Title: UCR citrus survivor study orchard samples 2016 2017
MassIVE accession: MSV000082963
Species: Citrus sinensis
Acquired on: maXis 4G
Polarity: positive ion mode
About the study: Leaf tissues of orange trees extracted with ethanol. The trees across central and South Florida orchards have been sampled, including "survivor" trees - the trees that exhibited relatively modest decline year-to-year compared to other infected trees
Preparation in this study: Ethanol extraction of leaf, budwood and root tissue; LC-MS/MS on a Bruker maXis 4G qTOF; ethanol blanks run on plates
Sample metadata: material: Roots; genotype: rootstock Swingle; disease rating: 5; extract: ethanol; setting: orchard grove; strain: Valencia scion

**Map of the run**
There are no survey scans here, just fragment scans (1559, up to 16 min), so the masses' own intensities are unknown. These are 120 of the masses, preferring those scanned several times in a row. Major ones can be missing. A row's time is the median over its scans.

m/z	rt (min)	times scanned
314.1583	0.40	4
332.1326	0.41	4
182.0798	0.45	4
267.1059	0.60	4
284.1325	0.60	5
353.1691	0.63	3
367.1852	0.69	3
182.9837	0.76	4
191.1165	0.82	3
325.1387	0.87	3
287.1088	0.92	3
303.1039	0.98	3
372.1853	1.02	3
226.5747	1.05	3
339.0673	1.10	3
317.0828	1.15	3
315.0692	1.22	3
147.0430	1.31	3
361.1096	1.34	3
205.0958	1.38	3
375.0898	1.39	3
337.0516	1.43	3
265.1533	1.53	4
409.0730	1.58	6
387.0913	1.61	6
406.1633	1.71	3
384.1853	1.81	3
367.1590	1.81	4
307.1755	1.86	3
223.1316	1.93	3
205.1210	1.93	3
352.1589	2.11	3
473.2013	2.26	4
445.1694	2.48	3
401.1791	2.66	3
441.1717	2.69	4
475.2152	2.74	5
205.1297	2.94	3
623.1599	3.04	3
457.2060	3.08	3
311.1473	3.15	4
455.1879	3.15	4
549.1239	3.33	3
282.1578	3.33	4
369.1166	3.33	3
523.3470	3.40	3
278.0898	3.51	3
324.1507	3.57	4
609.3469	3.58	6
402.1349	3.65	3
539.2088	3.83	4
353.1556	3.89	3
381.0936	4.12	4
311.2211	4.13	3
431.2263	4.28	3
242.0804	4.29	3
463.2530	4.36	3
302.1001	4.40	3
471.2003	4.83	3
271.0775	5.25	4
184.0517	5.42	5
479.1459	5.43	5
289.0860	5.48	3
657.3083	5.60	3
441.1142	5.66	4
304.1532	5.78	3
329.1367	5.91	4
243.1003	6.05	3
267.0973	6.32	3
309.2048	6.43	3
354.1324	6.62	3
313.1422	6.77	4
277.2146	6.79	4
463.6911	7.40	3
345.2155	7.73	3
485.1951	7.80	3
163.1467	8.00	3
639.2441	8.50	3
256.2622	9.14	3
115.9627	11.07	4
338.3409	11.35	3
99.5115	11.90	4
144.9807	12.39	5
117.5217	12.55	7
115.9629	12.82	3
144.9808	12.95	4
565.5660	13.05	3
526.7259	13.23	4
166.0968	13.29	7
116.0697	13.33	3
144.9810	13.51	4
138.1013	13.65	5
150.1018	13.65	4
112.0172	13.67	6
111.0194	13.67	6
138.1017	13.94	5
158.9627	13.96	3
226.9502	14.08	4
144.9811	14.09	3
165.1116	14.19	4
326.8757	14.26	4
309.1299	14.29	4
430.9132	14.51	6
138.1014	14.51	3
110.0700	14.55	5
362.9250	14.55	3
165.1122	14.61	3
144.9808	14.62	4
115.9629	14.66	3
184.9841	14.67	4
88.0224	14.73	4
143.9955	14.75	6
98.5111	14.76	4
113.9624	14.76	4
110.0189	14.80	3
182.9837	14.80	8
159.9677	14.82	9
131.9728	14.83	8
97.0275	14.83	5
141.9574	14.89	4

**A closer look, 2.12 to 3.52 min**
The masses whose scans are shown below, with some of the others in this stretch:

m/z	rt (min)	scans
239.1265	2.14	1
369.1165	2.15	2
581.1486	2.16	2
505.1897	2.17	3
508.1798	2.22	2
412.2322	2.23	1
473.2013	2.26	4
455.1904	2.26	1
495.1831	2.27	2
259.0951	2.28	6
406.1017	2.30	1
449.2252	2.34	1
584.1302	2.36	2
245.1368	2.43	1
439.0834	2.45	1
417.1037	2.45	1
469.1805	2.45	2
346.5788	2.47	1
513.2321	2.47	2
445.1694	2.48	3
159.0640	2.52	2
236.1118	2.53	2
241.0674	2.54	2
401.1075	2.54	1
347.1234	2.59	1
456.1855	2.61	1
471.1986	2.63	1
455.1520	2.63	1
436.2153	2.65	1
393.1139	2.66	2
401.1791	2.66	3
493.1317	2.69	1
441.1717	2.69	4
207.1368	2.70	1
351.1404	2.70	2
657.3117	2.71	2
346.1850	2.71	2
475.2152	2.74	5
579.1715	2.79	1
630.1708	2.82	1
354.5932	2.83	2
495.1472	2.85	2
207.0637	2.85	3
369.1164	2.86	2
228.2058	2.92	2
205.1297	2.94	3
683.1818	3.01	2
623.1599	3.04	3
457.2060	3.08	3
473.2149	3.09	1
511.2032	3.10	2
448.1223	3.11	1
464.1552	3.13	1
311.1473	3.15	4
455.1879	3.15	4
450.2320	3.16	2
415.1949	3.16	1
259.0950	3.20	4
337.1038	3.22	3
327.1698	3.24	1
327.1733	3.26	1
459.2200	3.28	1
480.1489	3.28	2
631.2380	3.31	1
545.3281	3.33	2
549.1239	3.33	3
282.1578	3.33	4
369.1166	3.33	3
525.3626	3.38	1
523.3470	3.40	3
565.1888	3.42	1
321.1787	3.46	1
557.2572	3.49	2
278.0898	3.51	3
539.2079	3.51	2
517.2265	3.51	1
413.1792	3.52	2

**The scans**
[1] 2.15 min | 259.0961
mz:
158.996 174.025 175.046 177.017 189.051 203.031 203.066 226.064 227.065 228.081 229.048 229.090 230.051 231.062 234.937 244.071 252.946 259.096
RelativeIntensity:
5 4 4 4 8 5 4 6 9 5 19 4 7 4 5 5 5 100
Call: Best ion formula, uncertain: C15H15O4+.

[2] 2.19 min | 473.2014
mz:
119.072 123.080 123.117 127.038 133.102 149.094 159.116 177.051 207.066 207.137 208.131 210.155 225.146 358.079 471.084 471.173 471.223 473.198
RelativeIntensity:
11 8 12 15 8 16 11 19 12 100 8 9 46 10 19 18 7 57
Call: Best ion formula, uncertain: C22H33O11+. This scan alone may not settle the call.
Peaks:
123.080 C8H11O+
123.117 C9H15+
127.038 C6H7O3+
133.102 C10H13+
149.094 C10H13O+
159.116 C12H15+
207.137 C13H19O2+
225.146 C13H21O3+
473.198 C22H33O11+ (precursor)

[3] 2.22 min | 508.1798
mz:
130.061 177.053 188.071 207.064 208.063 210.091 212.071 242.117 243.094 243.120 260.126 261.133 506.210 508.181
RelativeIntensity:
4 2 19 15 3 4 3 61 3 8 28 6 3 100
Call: C24H30NO11+; most likely C24H29NO11 as [M+H]+. No structure assigned. Class: Quinolines and derivatives.
Peaks:
177.053 C10H9O3+
188.071 C11H10NO2+
207.064 C11H11O4+
210.091 C14H12NO+
212.071 C13H10NO2+
242.117 C15H16NO2+
260.126 C15H18NO3+
508.181 C24H30NO11+ (precursor)

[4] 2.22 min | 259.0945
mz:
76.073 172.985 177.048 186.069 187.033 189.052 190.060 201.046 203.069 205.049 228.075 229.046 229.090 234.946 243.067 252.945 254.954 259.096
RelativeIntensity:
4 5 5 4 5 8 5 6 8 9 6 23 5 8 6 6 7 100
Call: Best ion formula, uncertain: C15H15O4+. Possibly formed in the source.

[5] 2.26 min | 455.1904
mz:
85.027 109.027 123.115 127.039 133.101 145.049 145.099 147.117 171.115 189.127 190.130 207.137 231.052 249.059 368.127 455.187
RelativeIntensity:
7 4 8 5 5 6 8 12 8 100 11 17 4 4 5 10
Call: Composition C22H31O10+; not identified further.
Peaks:
85.027 C4H5O2+
109.027 C6H5O2+
123.115 C9H15+
127.039 C6H7O3+
133.101 C10H13+
145.049 C6H9O4+
145.099 C11H13+
147.117 C11H15+
171.115 C13H15+
189.127 C13H17O+
207.137 C13H19O2+
249.059 C9H13O8+

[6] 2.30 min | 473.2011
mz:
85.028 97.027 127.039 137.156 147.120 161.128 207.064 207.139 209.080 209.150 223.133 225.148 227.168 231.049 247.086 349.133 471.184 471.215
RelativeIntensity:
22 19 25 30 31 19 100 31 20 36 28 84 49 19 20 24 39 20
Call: Best ion formula, uncertain: C22H33O11+. This scan alone may not settle the call.
Peaks:
85.028 C4H5O2+
97.027 C5H5O2+
127.039 C6H7O3+
207.064 C11H11O4+
207.139 C13H19O2+
209.080 C11H13O4+
209.150 C13H21O2+
223.133 C13H19O3+
225.148 C13H21O3+
231.049 C9H11O7+

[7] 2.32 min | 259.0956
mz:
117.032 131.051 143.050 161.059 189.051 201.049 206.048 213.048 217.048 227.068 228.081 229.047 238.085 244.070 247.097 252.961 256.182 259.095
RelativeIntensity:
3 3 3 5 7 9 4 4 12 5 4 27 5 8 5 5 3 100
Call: Composition C15H15O4+; not identified further. Possibly formed in the source.

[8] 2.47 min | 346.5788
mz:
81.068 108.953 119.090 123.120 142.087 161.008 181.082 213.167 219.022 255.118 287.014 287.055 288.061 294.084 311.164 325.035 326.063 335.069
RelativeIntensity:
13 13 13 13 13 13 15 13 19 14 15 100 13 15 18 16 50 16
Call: Not annotated.

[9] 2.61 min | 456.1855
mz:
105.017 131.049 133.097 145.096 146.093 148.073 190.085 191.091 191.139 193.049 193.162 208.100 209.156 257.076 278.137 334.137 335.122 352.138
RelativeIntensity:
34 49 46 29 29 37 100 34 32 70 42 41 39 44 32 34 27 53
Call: Low-mass fragments fit 105.017 C3H5O4+.

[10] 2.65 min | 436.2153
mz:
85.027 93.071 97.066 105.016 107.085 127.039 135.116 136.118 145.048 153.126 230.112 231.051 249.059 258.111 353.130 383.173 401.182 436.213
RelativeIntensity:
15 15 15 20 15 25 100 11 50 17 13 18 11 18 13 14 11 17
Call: C19H34NO10+; most likely C19H30O10 as [M+NH4]+. No structure assigned.
Structure candidates for C19H30O10 [M+NH4]+, most likely first:
CC(C)C1=CC(OC2OC(COC(=O)CC(=O)O)C(O)C(O)C2O)C(C)(O)CC1, p=13%
CC(C)C1=C(OC2OC(COC(=O)CC(=O)O)C(O)C(O)C2O)CC(C)(O)CC1, p=3%
something else, p=84%
Peaks:
85.027 C4H5O2+
97.066 C6H9O+
105.016 C3H5O4+
107.085 C8H11+
127.039 C6H7O3+
135.116 C10H15+
145.048 C6H9O4+
153.126 C10H17O+
249.059 C9H13O8+ loss of C10H21NO2
436.213 C19H34NO10+ (precursor)

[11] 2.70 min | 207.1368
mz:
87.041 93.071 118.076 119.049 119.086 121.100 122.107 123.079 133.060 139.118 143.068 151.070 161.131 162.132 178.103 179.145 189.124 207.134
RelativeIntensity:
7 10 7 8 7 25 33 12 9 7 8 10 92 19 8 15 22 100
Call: Composition C13H19O2+; not identified further.
Peaks:
119.049 C8H7O+ loss of C5H12O
119.086 C9H11+ loss of C4H8O2
121.100 C9H13+ loss of C4H6O2
123.079 C8H11O+ loss of C5H8O
161.131 C12H17+ loss of CH2O2
207.134 C13H19O2+ (precursor)

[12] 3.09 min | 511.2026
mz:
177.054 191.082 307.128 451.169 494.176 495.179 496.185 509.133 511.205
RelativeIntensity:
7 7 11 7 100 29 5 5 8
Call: Best ion formula, uncertain: C30H32NaO6+. This ion alone may not settle the call.

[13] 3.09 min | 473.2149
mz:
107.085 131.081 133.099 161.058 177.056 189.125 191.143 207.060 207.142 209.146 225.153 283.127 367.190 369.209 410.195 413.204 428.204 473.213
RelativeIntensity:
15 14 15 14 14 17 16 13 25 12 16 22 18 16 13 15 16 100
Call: Best ion formula, uncertain: C26H33O8+. This scan alone may not settle the call.

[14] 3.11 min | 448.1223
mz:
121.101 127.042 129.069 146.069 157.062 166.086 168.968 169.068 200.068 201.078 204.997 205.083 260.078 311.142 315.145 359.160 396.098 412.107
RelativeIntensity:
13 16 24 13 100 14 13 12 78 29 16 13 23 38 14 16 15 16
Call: Best ion formula, uncertain: C21H22NO10+. This ion alone may not settle the call.
Peaks:
121.101 C9H13+
129.069 C10H9+
157.062 C11H9O+
166.086 C9H12NO2+
169.068 C5H13O6+
200.068 C12H10NO2+
204.997 C6H5O8+
205.083 C12H13O3+

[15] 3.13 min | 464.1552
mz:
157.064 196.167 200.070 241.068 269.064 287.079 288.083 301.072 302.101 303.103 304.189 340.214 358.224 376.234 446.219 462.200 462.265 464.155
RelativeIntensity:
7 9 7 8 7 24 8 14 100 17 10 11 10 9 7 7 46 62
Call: C22H26NO10+; most likely C22H25NO10 as [M+H]+. No structure assigned. This scan alone may not settle the call.
Peaks:
157.064 C11H9O+
200.070 C12H10NO2+
241.068 C11H13O6+
269.064 C12H13O7+ loss of C10H13NO3
302.101 C16H16NO5+ loss of C6H10O5
464.155 C22H26NO10+ (precursor)

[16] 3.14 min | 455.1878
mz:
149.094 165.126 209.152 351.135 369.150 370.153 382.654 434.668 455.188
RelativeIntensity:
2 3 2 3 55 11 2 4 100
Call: Best ion formula, uncertain: C20H32NaO10+.
Peaks:
165.126 C11H17O+
455.188 C20H32NaO10+ (precursor)

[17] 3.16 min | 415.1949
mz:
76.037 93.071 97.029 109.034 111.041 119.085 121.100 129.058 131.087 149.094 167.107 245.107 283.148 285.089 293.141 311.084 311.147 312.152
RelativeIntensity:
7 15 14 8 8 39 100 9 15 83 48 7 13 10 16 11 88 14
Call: Composition C20H31O9+; not identified further.
Peaks:
93.071 C7H9+
97.029 C5H5O2+
119.085 C9H11+
121.100 C9H13+
149.094 C10H13O+
167.107 C10H15O2+
311.147 C16H23O6+ loss of C4H8O3

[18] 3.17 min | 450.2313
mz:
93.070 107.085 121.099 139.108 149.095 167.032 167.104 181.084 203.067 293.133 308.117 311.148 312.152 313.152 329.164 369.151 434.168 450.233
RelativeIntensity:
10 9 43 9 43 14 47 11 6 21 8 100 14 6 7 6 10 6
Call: C20H36NO10+; most likely C20H32O10 as [M+NH4]+. No structure assigned.
Structure candidates for C20H32O10 [M+NH4]+, most likely first:
C=CC(C)(O)CCC=C(C)C(=O)OCC1OC(OC(C)(C)C(=O)O)C(O)C(O)C1O, p=20%
something else, p=80%
Peaks:
93.070 C7H9+
107.085 C8H11+
121.099 C9H13+
149.095 C10H13O+
167.032 C8H7O4+
167.104 C10H15O2+
181.084 C10H13O3+
203.067 C12H11O3+
369.151 C18H25O8+
450.233 C20H36NO10+ (precursor)

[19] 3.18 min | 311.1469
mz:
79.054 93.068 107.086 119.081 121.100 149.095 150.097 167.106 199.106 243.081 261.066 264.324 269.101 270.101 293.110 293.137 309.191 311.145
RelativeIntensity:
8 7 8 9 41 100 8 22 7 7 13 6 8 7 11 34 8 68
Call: Composition C16H23O6+; not identified further. Possibly formed in the source.
Peaks:
79.054 C6H7+
93.068 C7H9+
107.086 C8H11+
121.100 C9H13+ loss of C7H10O6
149.095 C10H13O+ loss of C6H10O5
167.106 C10H15O2+ loss of C6H8O4
269.101 C13H17O6+ loss of C3H6
293.137 C16H21O5+ loss of H2O
311.145 C16H23O6+ (precursor)

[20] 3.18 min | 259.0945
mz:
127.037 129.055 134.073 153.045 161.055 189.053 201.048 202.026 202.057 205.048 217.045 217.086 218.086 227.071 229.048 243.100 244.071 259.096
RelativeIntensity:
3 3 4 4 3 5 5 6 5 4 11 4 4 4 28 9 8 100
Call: Best ion formula, uncertain: C15H15O4+.

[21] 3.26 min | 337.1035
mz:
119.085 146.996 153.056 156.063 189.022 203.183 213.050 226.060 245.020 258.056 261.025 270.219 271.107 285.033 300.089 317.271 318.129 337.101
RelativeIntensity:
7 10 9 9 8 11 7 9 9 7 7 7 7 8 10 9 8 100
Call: Best ion formula, uncertain: C20H17O5+. This scan alone may not settle the call.

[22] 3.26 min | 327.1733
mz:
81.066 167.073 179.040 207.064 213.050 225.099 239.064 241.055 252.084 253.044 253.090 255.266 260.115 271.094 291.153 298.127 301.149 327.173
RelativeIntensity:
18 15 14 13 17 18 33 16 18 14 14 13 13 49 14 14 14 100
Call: Losses from the precursor: 2 H2O to 291.153.

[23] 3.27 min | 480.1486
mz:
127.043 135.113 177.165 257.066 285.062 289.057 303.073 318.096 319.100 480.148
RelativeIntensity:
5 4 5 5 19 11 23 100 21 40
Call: C22H26NO11+; most likely C22H25NO11 as [M+H]+. No structure assigned.
Peaks:
318.096 C16H16NO6+ loss of C6H10O5
480.148 C22H26NO11+ (precursor)

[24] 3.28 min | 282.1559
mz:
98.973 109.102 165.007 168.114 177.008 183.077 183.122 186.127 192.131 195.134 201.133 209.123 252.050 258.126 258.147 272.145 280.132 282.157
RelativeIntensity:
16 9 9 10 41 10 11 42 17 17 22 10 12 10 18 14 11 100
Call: Low-mass fragments fit 109.102 C8H13+.

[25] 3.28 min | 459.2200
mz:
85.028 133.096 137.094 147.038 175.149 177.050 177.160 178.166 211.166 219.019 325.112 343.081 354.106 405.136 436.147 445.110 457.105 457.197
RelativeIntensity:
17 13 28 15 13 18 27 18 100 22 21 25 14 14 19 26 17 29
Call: Composition C22H35O10+; not identified further. This scan alone may not settle the call. Much of the strong signal is not assigned to this ion.

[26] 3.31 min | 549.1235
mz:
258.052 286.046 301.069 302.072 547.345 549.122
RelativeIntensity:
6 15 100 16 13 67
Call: [M+H]+ of C25H24O14; a weak lead is Luteolin 4'-methyl ether 7-(6''-malonylglucoside), COc1ccc(-c2cc(=O)c3c(O)cc(OC4OC(COC(=O)CC(=O)O)C(O)C(O)C4O)cc3o2)cc1O or something close to it.
Structure candidates, most likely first:
Luteolin 4'-methyl ether 7-(6''-malonylglucoside), COc1ccc(-c2cc(=O)c3c(O)cc(OC4OC(COC(=O)CC(=O)O)C(O)C(O)C4O)cc3o2)cc1O as [M+H]+, p=17%
Chrysoeriol 7-O-(6''-malonyl-glucoside), COc1cc(-c2cc(=O)c3c(O)cc(OC4OC(COC(=O)CC(=O)O)C(O)C(O)C4O)cc3o2)ccc1O as [M+H]+, p=6%
Peonidin 3-(6''-malonyl-glucoside), COc1cc(-c2[o+]c3cc(O)cc(O)c3cc2OC2OC(COC(=O)CC(=O)O)C(O)C(O)C2O)ccc1O as [M]+, p=5%
something else, p=72%
Peaks:
301.069 C16H13O6+
549.122 C25H25O14+ (precursor)

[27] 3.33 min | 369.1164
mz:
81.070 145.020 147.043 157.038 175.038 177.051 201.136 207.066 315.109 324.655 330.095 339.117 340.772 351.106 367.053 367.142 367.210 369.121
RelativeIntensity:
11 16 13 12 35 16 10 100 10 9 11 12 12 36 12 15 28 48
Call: Composition C17H21O9+; not identified further. This scan alone may not settle the call.
Structure candidates for C17H22O10 [M+H-H2O]+, most likely first:
COc1cc(C=CC(=O)OCC(O)C(O)C(O)C(O)C=O)cc(OC)c1O, p=15%
COc1cc(C=CC(=O)OCC2OC(O)C(O)C(O)C2O)cc(OC)c1O, p=9%
Sinapoylhexoside, COc1cc(C=CC(=O)OC2OC(CO)C(O)C(O)C2O)cc(OC)c1O, p=9%
something else, p=67%
Peaks:
81.070 C6H9+
147.043 C9H7O2+
175.038 C10H7O3+ loss of C7H14O6
207.066 C11H11O4+ loss of C6H10O5
351.106 C17H19O8+ loss of H2O

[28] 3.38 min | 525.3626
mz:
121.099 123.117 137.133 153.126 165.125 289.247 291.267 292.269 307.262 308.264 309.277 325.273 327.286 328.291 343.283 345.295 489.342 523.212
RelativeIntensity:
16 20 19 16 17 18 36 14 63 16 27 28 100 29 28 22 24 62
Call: Best ion formula, uncertain: C26H53O10+. This scan alone may not settle the call.

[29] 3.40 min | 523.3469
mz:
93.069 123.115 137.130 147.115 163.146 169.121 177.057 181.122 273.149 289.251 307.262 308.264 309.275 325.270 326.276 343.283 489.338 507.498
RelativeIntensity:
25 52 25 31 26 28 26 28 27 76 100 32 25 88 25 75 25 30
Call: Best ion formula, uncertain: C26H51O10+.
Peaks:
93.069 C7H9+
123.115 C9H15+
137.130 C10H17+
147.115 C11H15+
163.146 C12H19+
169.121 C10H17O2+
181.122 C11H17O2+
273.149 C17H21O3+
309.275 C20H37O2+
325.270 C20H37O3+ loss of C6H14O7
343.283 C20H39O4+ loss of C6H12O6

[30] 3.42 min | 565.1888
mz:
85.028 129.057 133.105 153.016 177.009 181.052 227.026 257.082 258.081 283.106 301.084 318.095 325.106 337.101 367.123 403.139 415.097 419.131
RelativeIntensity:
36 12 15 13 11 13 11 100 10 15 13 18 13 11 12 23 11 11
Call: Best ion formula, uncertain: C27H33O13+.
Structure candidates for C27H32O13 [M+H]+, most likely first:
Pinocembrin 7-rhamnosylglucoside, CC1OC(OC2C(Oc3cc(O)c4c(c3)OC(c3ccccc3)CC4=O)OC(CO)C(O)C2O)C(O)C(O)C1O, p=21%
CC1OC(OCC2OC(Oc3cc(O)c4c(c3)OC(c3ccccc3)CC4=O)C(O)C(O)C2O)C(O)C(O)C1O, p=17%
CC1OC(OC2C(O)C(CO)OC(Oc3cc(O)c4c(c3)OC(c3ccccc3)CC4=O)C2O)C(O)C(O)C1O, p=4%
something else, p=58%
Peaks:
85.028 C4H5O2+
153.016 C7H5O4+
257.082 C8H17O9+
301.084 C20H13O3+
325.106 C19H17O5+
337.101 C20H17O5+
367.123 C14H23O11+ loss of C13H10O2
415.097 C21H19O9+ loss of C6H14O4
419.131 C21H23O9+ loss of C6H10O4

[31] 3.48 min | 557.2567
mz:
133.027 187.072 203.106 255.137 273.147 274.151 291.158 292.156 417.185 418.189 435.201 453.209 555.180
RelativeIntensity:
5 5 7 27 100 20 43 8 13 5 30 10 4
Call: C27H41O12+; most likely C27H40O12 as [M+H]+. No structure assigned.
Peaks:
133.027 C8H5O2+
187.072 C12H11O2+
203.106 C13H15O2+
255.137 C17H19O2+
273.147 C17H21O3+
291.158 C17H23O4+
435.201 C23H31O8+ loss of C4H10O4
453.209 C23H33O9+ loss of C4H8O3

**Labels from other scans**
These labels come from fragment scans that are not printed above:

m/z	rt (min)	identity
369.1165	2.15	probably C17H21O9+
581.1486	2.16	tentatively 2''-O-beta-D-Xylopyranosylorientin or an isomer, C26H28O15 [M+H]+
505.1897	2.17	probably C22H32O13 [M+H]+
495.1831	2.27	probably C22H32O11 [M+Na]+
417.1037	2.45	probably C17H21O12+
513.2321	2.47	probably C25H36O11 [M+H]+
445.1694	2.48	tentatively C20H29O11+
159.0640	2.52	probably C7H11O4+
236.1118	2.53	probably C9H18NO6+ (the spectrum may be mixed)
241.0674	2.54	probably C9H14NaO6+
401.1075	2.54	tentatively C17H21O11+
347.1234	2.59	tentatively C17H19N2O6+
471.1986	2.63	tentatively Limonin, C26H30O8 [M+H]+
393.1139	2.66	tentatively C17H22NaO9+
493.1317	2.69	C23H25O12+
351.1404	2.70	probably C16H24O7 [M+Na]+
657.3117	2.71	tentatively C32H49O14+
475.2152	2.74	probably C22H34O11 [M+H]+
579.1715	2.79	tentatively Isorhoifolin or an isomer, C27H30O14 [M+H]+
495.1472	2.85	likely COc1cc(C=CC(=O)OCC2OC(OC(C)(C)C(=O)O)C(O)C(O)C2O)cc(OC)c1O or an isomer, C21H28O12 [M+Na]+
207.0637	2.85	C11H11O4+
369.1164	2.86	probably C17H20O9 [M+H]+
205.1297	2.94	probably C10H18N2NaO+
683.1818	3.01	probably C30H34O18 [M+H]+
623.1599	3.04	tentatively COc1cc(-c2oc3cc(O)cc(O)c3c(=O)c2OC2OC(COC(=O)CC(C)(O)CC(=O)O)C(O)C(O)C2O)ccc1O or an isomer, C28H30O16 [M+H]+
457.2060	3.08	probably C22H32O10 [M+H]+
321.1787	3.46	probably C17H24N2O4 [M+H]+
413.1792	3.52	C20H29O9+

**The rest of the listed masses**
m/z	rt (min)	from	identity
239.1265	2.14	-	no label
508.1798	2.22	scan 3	probably C24H29NO11 [M+H]+
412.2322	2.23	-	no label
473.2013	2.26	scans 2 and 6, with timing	probably [M+H]+ of the molecule that gives 495.1831 (C22H32O11)
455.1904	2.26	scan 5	C22H31O10+
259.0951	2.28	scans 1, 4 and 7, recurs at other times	tentatively C15H15O4+ (perhaps background, or a peak's tail)
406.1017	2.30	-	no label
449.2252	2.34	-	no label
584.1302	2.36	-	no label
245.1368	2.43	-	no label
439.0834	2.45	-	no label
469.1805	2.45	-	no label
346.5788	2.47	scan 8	no label
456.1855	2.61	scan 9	no label
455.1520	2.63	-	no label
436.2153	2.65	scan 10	probably C19H30O10 [M+NH4]+
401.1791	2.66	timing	probably [M+H-H2O]+ of the molecule that gives 436.2153 (C19H30O10)
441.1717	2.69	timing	probably [M+Na]+ of the molecule that gives 436.2153 (C19H30O10)
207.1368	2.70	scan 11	C13H19O2+
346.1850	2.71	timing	probably [M+NH4]+ of the molecule that gives 351.1404 (C16H24O7)
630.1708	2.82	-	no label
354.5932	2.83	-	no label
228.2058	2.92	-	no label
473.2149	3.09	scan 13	tentatively C26H33O8+
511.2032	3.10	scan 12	tentatively C30H32NaO6+
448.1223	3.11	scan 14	tentatively C21H22NO10+
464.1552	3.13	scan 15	probably C22H25NO10 [M+H]+
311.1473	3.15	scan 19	C16H23O6+
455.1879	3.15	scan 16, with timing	probably [M+Na]+ of the molecule that gives 450.2320 (C20H32O10)
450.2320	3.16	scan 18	probably C20H32O10 [M+NH4]+
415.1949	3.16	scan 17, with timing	probably [M+H-H2O]+ of the molecule that gives 450.2320 (C20H32O10)
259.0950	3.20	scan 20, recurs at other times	tentatively C15H15O4+ (perhaps background, or a peak's tail)
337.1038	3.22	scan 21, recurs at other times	tentatively C20H17O5+ (perhaps background, or a peak's tail)
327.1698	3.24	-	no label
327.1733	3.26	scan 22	no label
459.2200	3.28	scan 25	probably C22H35O10+ (the spectrum may be mixed)
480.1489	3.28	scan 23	probably C22H25NO11 [M+H]+
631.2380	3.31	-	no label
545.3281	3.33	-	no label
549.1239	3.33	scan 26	tentatively Luteolin 4'-methyl ether 7-(6''-malonylglucoside) or an isomer, C25H24O14 [M+H]+
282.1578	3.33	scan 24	no label
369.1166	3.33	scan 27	probably C17H21O9+
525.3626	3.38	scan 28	tentatively C26H53O10+
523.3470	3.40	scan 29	tentatively C26H51O10+
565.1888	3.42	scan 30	tentatively C27H33O13+
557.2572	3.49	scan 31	probably C27H40O12 [M+H]+
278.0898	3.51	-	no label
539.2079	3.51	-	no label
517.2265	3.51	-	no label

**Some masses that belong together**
- At 2.27 min, 2 masses probably come from one molecule, C22H32O11: 495.1831 [M+Na]+ and 473.2013 [M+H]+.
- At 2.65 min, 3 masses probably come from one molecule, C19H30O10: 436.2153 [M+NH4]+, 441.1717 [M+Na]+ and 401.1791 [M+H-H2O]+.
- At 2.70 min, 2 masses probably come from one molecule, C16H24O7: 351.1404 [M+Na]+ and 346.1850 [M+NH4]+.
- At 3.16 min, 3 masses probably come from one molecule, C20H32O10: 450.2320 [M+NH4]+, 455.1879 [M+Na]+ and 415.1949 [M+H-H2O]+.